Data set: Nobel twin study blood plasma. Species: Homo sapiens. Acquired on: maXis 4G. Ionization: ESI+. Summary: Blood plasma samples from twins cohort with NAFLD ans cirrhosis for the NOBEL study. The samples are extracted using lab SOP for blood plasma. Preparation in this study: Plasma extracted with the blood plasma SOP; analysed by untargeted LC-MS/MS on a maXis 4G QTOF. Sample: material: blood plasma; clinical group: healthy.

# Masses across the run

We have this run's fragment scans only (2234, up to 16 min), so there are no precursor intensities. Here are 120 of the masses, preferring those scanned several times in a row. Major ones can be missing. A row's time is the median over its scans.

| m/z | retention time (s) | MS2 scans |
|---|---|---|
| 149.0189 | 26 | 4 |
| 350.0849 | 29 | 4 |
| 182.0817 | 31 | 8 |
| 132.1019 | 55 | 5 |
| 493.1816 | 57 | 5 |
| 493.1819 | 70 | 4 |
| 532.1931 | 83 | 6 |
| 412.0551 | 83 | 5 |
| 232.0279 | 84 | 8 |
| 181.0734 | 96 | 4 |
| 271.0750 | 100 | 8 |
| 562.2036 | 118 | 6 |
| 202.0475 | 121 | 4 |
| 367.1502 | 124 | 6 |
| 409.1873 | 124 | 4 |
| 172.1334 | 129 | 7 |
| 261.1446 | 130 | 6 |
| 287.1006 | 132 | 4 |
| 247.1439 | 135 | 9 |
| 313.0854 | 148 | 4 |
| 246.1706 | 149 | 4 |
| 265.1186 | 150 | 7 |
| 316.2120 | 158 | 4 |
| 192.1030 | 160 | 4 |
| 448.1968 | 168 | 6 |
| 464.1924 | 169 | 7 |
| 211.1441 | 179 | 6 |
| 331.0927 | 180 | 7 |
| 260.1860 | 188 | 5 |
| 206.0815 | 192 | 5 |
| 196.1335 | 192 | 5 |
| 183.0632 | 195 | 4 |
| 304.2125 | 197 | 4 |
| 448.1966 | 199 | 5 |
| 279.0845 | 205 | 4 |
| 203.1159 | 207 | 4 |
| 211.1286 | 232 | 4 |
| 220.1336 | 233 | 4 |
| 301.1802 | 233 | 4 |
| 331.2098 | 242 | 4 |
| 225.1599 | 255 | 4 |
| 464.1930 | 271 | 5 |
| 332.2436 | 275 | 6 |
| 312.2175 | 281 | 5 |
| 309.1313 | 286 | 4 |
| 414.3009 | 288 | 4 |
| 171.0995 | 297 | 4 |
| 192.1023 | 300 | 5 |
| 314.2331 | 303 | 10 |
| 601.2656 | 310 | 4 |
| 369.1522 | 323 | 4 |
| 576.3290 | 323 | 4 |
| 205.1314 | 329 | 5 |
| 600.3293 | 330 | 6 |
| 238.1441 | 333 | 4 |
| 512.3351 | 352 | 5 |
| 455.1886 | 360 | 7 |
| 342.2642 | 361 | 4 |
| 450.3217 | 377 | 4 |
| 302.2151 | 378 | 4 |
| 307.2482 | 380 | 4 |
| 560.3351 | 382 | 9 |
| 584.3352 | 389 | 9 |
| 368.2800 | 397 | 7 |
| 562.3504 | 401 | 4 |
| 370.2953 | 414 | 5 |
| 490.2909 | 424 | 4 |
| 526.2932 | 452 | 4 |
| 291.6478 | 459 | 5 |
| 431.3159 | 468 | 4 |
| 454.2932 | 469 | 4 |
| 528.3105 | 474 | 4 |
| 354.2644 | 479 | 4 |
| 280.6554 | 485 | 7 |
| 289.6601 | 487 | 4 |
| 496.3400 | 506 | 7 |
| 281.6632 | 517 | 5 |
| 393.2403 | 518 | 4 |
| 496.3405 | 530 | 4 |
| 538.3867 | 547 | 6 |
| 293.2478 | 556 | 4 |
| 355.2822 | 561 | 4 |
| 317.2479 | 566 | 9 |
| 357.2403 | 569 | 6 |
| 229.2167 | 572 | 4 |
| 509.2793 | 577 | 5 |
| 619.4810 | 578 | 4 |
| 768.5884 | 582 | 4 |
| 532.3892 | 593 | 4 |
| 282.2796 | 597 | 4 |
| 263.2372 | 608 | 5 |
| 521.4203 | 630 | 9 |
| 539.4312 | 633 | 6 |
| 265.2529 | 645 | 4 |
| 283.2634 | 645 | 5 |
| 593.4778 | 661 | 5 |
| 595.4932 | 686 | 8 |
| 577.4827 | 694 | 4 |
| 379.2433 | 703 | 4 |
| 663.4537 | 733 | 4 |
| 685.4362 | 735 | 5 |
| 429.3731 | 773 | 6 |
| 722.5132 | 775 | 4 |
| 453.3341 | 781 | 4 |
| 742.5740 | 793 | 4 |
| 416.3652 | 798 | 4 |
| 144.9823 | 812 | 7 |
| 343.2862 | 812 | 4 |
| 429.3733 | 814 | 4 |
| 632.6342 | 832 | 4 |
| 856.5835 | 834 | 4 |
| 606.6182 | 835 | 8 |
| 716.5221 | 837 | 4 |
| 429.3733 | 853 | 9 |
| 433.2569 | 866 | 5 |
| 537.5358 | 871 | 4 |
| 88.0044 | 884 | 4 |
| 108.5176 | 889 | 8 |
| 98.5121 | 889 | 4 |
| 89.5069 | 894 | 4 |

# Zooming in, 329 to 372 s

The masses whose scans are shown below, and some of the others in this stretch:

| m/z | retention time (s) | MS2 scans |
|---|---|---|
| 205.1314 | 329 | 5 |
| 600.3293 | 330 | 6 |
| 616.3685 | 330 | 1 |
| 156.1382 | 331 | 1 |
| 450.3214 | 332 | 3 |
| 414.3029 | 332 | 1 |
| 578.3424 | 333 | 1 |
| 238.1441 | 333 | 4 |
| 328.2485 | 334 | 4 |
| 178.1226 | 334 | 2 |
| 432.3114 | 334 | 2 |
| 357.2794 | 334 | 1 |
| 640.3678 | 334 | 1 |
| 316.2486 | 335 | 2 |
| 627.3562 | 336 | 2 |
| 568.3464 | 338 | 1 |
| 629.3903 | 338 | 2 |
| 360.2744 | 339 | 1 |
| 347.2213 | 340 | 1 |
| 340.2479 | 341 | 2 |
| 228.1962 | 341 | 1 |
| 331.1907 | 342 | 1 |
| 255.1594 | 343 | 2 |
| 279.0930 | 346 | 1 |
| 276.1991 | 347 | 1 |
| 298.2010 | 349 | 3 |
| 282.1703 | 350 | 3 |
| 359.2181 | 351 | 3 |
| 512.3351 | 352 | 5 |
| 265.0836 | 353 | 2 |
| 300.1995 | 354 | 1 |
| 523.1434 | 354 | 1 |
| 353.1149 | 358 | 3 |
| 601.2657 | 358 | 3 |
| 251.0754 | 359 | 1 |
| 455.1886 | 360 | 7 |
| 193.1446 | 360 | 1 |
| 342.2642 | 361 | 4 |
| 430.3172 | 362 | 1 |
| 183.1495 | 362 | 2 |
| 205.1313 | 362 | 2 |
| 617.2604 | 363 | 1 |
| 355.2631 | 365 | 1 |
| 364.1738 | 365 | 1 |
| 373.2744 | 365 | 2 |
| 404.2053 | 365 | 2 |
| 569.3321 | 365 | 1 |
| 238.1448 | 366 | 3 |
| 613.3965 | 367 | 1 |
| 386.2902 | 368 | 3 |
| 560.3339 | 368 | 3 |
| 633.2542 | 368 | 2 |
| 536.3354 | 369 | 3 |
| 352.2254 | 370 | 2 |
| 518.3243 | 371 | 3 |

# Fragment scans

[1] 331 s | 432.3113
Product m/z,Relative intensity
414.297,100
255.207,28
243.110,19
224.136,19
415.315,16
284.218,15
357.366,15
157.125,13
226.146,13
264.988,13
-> Best ion formula, uncertain: C26H42NO4+. Much of the strong signal is not assigned to this ion.

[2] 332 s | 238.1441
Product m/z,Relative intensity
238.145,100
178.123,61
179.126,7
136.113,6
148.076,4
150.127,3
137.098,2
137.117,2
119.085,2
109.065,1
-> Likely formula C13H19NO3 ([M+H]+, ion C13H20NO3+). Estimated probability 0.86.
Peak formulas, by exact mass: 136.113 C9H14N+ (loss of C4H6O3); 148.076 C9H10NO+ (loss of C4H10O2); 150.127 C10H16N+ (loss of C3H4O3); 178.123 C11H16NO+ (loss of C2H4O2); 238.145 C13H20NO3+ (precursor)

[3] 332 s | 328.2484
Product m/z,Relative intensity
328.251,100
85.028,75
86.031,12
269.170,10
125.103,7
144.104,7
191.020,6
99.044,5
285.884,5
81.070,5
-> Low-mass fragments fit 99.044 C5H7O2+, 81.070 C6H9+.

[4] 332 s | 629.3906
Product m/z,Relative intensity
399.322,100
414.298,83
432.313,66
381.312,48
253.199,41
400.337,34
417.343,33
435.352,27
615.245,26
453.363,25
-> Ion formula C33H57O11+; adduct and structure open. This scan alone may not settle the call.

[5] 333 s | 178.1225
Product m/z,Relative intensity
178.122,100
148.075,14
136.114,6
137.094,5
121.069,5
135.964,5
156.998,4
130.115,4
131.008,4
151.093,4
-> Best ion formula, uncertain: C11H16NO+. This scan alone may not settle the call.

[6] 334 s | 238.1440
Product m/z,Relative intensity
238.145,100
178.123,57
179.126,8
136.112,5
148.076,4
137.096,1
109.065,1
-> Likely formula C13H19NO3 ([M+H]+, ion C13H20NO3+). Estimated probability 0.85.
Peak formulas, by exact mass: 136.112 C9H14N+ (loss of C4H6O3); 148.076 C9H10NO+ (loss of C4H10O2); 178.123 C11H16NO+ (loss of C2H4O2); 238.145 C13H20NO3+ (precursor)

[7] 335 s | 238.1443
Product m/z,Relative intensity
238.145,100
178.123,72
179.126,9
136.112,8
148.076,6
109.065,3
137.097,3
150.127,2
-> Likely formula C13H19NO3 ([M+H]+, ion C13H20NO3+). Estimated probability 0.86.
Peak formulas, by exact mass: 109.065 C7H9O+ (loss of C6H11NO2); 136.112 C9H14N+ (loss of C4H6O3); 148.076 C9H10NO+ (loss of C4H10O2); 178.123 C11H16NO+ (loss of C2H4O2); 238.145 C13H20NO3+ (precursor)

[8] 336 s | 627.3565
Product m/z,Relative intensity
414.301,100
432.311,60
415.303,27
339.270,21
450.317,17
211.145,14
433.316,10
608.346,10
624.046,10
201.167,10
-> Likely formula C32H51NO11 ([M+H]+, ion C32H52NO11+). Estimated probability 0.85. Class: Steroids and steroid derivatives. The selected precursor is its M+1 isotope peak.

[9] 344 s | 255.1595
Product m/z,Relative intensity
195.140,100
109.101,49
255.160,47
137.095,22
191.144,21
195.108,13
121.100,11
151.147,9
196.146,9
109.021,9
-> Best ion formula, uncertain: C14H23O4+.

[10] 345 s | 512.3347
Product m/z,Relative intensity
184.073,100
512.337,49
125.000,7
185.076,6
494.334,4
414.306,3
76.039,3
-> Likely formula C24H50NO8P ([M+H]+, ion C24H51NO8P+). This scan alone may not settle the call. Estimated probability 0.76.
Peak formulas, by exact mass: 125.000 C2H6O4P+; 184.073 C5H15NO4P+; 512.337 C24H51NO8P+ (precursor)

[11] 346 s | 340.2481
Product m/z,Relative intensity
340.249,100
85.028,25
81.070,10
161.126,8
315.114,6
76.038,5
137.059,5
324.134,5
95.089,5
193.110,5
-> Best ion formula, uncertain: C19H34NO4+.

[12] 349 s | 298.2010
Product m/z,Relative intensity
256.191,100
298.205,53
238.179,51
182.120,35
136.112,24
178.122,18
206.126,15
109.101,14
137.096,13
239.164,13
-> Precursor loses C2H2O to 256.191, C2H4O2 to 238.179. Low-mass fragments fit 137.096 C9H13O+, 136.112 C9H14N+, 109.101 C8H13+.

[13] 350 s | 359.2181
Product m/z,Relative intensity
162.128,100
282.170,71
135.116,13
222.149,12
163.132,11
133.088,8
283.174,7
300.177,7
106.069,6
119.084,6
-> Best ion formula, uncertain: C17H31N2O6+. This scan alone may not settle the call. Estimated probability 0.78.
Peak formulas, by exact mass: 135.116 C10H15+; 162.128 C11H16N+ (loss of C6H15NO6); 222.149 C13H20NO2+ (loss of C4H11NO4); 282.170 C15H24NO4+ (loss of C2H7NO2)

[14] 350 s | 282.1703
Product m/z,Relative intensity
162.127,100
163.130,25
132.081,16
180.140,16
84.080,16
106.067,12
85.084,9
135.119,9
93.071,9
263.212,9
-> Ion formula C15H24NO4+; adduct and structure open. Estimated probability 0.97.
Peak formulas, by exact mass: 84.080 C5H10N+ (loss of C10H14O4); 132.081 C9H10N+ (loss of C6H14O4); 162.127 C11H16N+ (loss of C4H8O4)

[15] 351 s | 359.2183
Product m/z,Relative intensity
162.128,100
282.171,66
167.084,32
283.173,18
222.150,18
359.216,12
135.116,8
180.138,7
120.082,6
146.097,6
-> Best ion formula, uncertain: C17H31N2O6+. This scan alone may not settle the call. Estimated probability 0.78.
Peak formulas, by exact mass: 120.082 C8H10N+; 135.116 C10H15+; 146.097 C10H12N+; 162.128 C11H16N+ (loss of C6H15NO6); 180.138 C11H18NO+ (loss of C6H13NO5); 282.171 C15H24NO4+ (loss of C2H7NO2); 359.216 C17H31N2O6+ (precursor)

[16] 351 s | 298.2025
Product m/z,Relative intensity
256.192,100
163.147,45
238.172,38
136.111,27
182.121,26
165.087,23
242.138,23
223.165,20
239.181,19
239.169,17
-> Precursor loses C2H2O to 256.192.

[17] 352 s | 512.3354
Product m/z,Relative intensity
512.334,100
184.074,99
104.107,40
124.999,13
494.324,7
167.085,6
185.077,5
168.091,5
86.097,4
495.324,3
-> A weak lead: LPC 16:0;O, C24H50NO8P, [M+H]+. Estimated probability 0.96.
Peak formulas, by exact mass: 86.097 C5H12N+; 104.107 C5H14NO+; 124.999 C2H6O4P+; 184.074 C5H15NO4P+; 494.324 C24H49NO7P+ (loss of H2O); 512.334 C24H51NO8P+ (precursor)

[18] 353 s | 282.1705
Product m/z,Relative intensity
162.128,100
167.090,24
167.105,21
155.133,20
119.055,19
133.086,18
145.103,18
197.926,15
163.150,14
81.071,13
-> Best ion formula, uncertain: C15H24NO4+. Much of the strong signal is not assigned to this ion.

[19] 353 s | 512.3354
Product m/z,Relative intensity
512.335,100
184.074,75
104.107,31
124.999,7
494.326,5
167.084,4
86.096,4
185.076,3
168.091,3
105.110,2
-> A weak lead: LPC 16:0;O, C24H50NO8P, [M+H]+. Estimated probability 0.97.
Peak formulas, by exact mass: 86.096 C5H12N+; 104.107 C5H14NO+; 124.999 C2H6O4P+; 184.074 C5H15NO4P+; 494.326 C24H49NO7P+ (loss of H2O); 512.335 C24H51NO8P+ (precursor)

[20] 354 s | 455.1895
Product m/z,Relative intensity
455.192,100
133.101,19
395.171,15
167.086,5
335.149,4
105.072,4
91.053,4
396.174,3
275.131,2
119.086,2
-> Low-mass fragments fit 167.086 C13H11+, 133.101 C10H13+, 119.086 C9H11+.

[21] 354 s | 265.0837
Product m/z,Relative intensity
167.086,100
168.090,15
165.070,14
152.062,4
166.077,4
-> Low-mass fragments fit 167.086 C13H11+. Formula candidates: C15H14NaO3+, score 0.13.

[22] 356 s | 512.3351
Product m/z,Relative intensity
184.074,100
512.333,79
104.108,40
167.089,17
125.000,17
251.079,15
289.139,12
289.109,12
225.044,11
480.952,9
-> Likely formula C24H50NO8P ([M+H]+, ion C24H51NO8P+). Estimated probability 0.78. Class: Glycerophospholipids.
Peak formulas, by exact mass: 125.000 C2H6O4P+; 184.074 C5H15NO4P+; 512.333 C24H51NO8P+ (precursor)

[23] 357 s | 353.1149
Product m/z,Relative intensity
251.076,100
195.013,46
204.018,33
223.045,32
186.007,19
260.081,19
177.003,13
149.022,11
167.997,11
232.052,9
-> Probably not a sample metabolite as such: calcium adduct ion, CaC16H22N2O3Na+. Estimated probability 0.59.

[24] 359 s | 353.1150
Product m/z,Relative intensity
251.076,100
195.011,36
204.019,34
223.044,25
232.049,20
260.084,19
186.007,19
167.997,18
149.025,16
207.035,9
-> Probably not a sample metabolite as such: calcium adduct ion, CaC16H22N2O3Na+. Estimated probability 0.59.

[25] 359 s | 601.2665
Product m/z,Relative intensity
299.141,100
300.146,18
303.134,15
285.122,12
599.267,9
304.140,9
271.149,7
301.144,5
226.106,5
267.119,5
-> Best ion formula, uncertain: C33H37N4O7+.

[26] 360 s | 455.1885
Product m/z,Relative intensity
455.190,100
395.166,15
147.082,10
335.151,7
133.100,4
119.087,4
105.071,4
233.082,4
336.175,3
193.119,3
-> Precursor loses C2H4O2 to 395.166.

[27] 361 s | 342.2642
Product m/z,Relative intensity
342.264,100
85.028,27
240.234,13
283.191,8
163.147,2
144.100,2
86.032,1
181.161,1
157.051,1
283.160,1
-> Ion formula C19H36NO4+; adduct and structure open. This scan alone may not settle the call. Estimated probability 0.97.
Peak formulas, by exact mass: 85.028 C4H5O2+; 163.147 C12H19+ (loss of C7H17NO4); 283.191 C16H27O4+ (loss of C3H9N); 342.264 C19H36NO4+ (precursor)

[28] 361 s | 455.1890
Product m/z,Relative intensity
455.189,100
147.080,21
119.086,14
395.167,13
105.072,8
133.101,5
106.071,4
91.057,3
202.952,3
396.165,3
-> Best ion formula, uncertain: C20H32NaO10+. Estimated probability 0.53.
Peak formulas, by exact mass: 119.086 C9H11+; 133.101 C10H13+; 147.080 C10H11O+; 395.167 C18H28NaO8+ (loss of C2H4O2); 455.189 C20H32NaO10+ (precursor)

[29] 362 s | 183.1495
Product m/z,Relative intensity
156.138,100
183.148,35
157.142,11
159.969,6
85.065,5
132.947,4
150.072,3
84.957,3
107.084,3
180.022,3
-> Likely formula C10H18N2O ([M+H]+, ion C10H19N2O+). This scan alone may not settle the call. Estimated probability 0.91.
Peak formulas, by exact mass: 85.065 C5H9O+ (loss of C5H10N2); 156.138 C9H18NO+ (loss of HCN); 183.148 C10H19N2O+ (precursor)

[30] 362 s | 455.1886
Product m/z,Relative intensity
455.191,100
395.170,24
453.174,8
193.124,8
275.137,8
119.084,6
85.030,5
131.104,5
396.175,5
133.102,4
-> Unknown.

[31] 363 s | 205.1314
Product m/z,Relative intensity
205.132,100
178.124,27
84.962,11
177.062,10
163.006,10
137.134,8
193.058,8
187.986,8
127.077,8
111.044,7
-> Ion formula C10H18N2NaO+; adduct and structure open. Another ion of the same compound would help confirm this.

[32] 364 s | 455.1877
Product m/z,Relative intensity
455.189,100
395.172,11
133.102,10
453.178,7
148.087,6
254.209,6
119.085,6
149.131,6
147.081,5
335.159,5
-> Low-mass fragments fit 148.087 C8H10N3+, 133.102 C10H13+.

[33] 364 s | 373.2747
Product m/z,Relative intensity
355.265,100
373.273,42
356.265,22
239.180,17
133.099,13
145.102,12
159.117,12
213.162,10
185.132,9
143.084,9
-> Ion formula C24H37O3+; adduct and structure open.

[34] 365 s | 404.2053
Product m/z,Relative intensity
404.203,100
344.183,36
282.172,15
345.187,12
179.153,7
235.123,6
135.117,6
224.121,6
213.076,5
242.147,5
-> Best ion formula, uncertain: C20H31NNaO6+. This scan alone may not settle the call.

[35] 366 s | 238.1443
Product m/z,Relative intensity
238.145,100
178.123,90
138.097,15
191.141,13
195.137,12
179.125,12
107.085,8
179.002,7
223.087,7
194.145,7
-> Best ion formula, uncertain: C13H20NO3+. The call may need more than this one scan. Estimated probability 0.61.
Peak formulas, by exact mass: 107.085 C8H11+ (loss of C5H9NO3); 178.123 C11H16NO+ (loss of C2H4O2); 238.145 C13H20NO3+ (precursor)

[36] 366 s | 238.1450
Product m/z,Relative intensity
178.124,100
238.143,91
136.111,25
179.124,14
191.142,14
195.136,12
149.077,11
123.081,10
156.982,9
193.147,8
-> Precursor loses C2H4O2 to 178.124. Low-mass fragments fit 123.081 C8H11O+.

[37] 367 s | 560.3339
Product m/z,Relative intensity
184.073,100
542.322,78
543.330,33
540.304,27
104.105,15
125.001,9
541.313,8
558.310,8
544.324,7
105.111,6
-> Ion formula C28H51NO8P+; adduct and structure open. This scan alone may not settle the call.

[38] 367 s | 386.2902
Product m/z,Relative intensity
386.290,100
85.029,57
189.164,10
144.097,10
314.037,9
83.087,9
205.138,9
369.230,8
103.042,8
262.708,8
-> Best ion formula, uncertain: C21H40NO5+.

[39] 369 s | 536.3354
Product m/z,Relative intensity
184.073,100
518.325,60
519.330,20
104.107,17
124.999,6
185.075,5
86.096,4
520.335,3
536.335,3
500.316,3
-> Likely formula C26H50NO8P ([M+H]+, ion C26H51NO8P+). Estimated probability 0.81. Class: Glycerophospholipids.
Peak formulas, by exact mass: 86.096 C5H12N+; 104.107 C5H14NO+; 124.999 C2H6O4P+; 184.073 C5H15NO4P+; 518.325 C26H49NO7P+ (loss of H2O); 536.335 C26H51NO8P+ (precursor)

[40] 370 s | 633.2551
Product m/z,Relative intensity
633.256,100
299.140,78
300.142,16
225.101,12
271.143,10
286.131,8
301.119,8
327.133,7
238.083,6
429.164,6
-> Best ion formula, uncertain: C33H37N4O9+. The call may need more than this one scan. Estimated probability 0.77.
Peak formulas, by exact mass: 225.101 C11H15NO4+•; 238.083 C10H12N3O4+; 271.143 C13H21NO5+•; 286.131 C16H18N2O3+•; 299.140 C17H19N2O3+; 301.119 C16H17N2O4+; 633.256 C33H37N4O9+ (precursor)

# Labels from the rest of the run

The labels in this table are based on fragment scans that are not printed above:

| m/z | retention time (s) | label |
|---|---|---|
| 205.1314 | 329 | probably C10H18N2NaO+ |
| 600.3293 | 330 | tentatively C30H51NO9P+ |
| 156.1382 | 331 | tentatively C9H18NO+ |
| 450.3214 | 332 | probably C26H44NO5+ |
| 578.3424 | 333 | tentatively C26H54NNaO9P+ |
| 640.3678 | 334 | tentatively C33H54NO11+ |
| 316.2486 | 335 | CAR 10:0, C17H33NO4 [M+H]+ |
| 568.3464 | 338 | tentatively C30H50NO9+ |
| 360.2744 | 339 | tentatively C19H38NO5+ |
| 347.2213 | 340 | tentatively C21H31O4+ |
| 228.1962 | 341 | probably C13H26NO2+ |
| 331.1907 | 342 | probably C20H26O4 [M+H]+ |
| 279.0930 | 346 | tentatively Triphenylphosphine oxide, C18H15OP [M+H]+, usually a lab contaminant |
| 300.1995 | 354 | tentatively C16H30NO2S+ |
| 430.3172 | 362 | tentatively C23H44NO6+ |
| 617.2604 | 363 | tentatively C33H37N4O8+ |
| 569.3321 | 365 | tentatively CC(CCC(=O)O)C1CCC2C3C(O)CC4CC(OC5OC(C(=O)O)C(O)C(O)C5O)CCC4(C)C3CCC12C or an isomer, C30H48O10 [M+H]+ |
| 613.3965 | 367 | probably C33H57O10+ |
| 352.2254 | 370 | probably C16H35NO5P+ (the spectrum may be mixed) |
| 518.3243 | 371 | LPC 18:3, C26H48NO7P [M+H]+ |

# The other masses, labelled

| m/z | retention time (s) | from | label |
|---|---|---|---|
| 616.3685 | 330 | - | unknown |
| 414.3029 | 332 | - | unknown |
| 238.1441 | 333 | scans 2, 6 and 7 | probably C13H19NO3 [M+H]+ |
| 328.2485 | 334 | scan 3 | unknown |
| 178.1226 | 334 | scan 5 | tentatively C11H16NO+ |
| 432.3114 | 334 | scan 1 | tentatively C26H42NO4+ (the spectrum may be mixed) |
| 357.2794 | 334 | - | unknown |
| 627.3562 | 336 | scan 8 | perhaps an isotope peak of C32H52NO11+ |
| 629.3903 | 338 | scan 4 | probably C33H57O11+ |
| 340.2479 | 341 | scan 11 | tentatively C19H34NO4+ |
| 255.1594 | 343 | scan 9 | tentatively C14H23O4+ |
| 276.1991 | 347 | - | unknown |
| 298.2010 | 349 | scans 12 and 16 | unknown |
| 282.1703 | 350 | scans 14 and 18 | C15H24NO4+ |
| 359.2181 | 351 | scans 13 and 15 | tentatively C17H31N2O6+ |
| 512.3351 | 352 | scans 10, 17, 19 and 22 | tentatively LPC 16:0;O, C24H50NO8P [M+H]+ |
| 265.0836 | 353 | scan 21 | unknown |
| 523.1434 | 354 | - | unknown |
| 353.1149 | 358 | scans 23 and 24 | probably a calcium adduct ion |
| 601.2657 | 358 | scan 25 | tentatively C33H37N4O7+ |
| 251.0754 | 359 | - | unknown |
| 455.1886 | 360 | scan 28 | tentatively C20H32NaO10+ |
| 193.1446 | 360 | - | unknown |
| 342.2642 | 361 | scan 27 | probably C19H36NO4+ |
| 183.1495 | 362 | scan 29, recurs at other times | probably C10H18N2O [M+H]+ (perhaps background, or a peak's tail) |
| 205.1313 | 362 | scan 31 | probably C10H18N2NaO+ |
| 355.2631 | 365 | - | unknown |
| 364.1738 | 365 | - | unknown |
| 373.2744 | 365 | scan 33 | probably C24H37O3+ |
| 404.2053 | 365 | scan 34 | tentatively C20H31NNaO6+ |
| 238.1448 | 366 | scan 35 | tentatively C13H20NO3+ |
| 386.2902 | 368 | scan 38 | tentatively C21H40NO5+ |
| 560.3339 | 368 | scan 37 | probably C28H51NO8P+ |
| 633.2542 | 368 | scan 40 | tentatively C33H37N4O9+ |
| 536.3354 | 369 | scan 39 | probably C26H50NO8P [M+H]+ |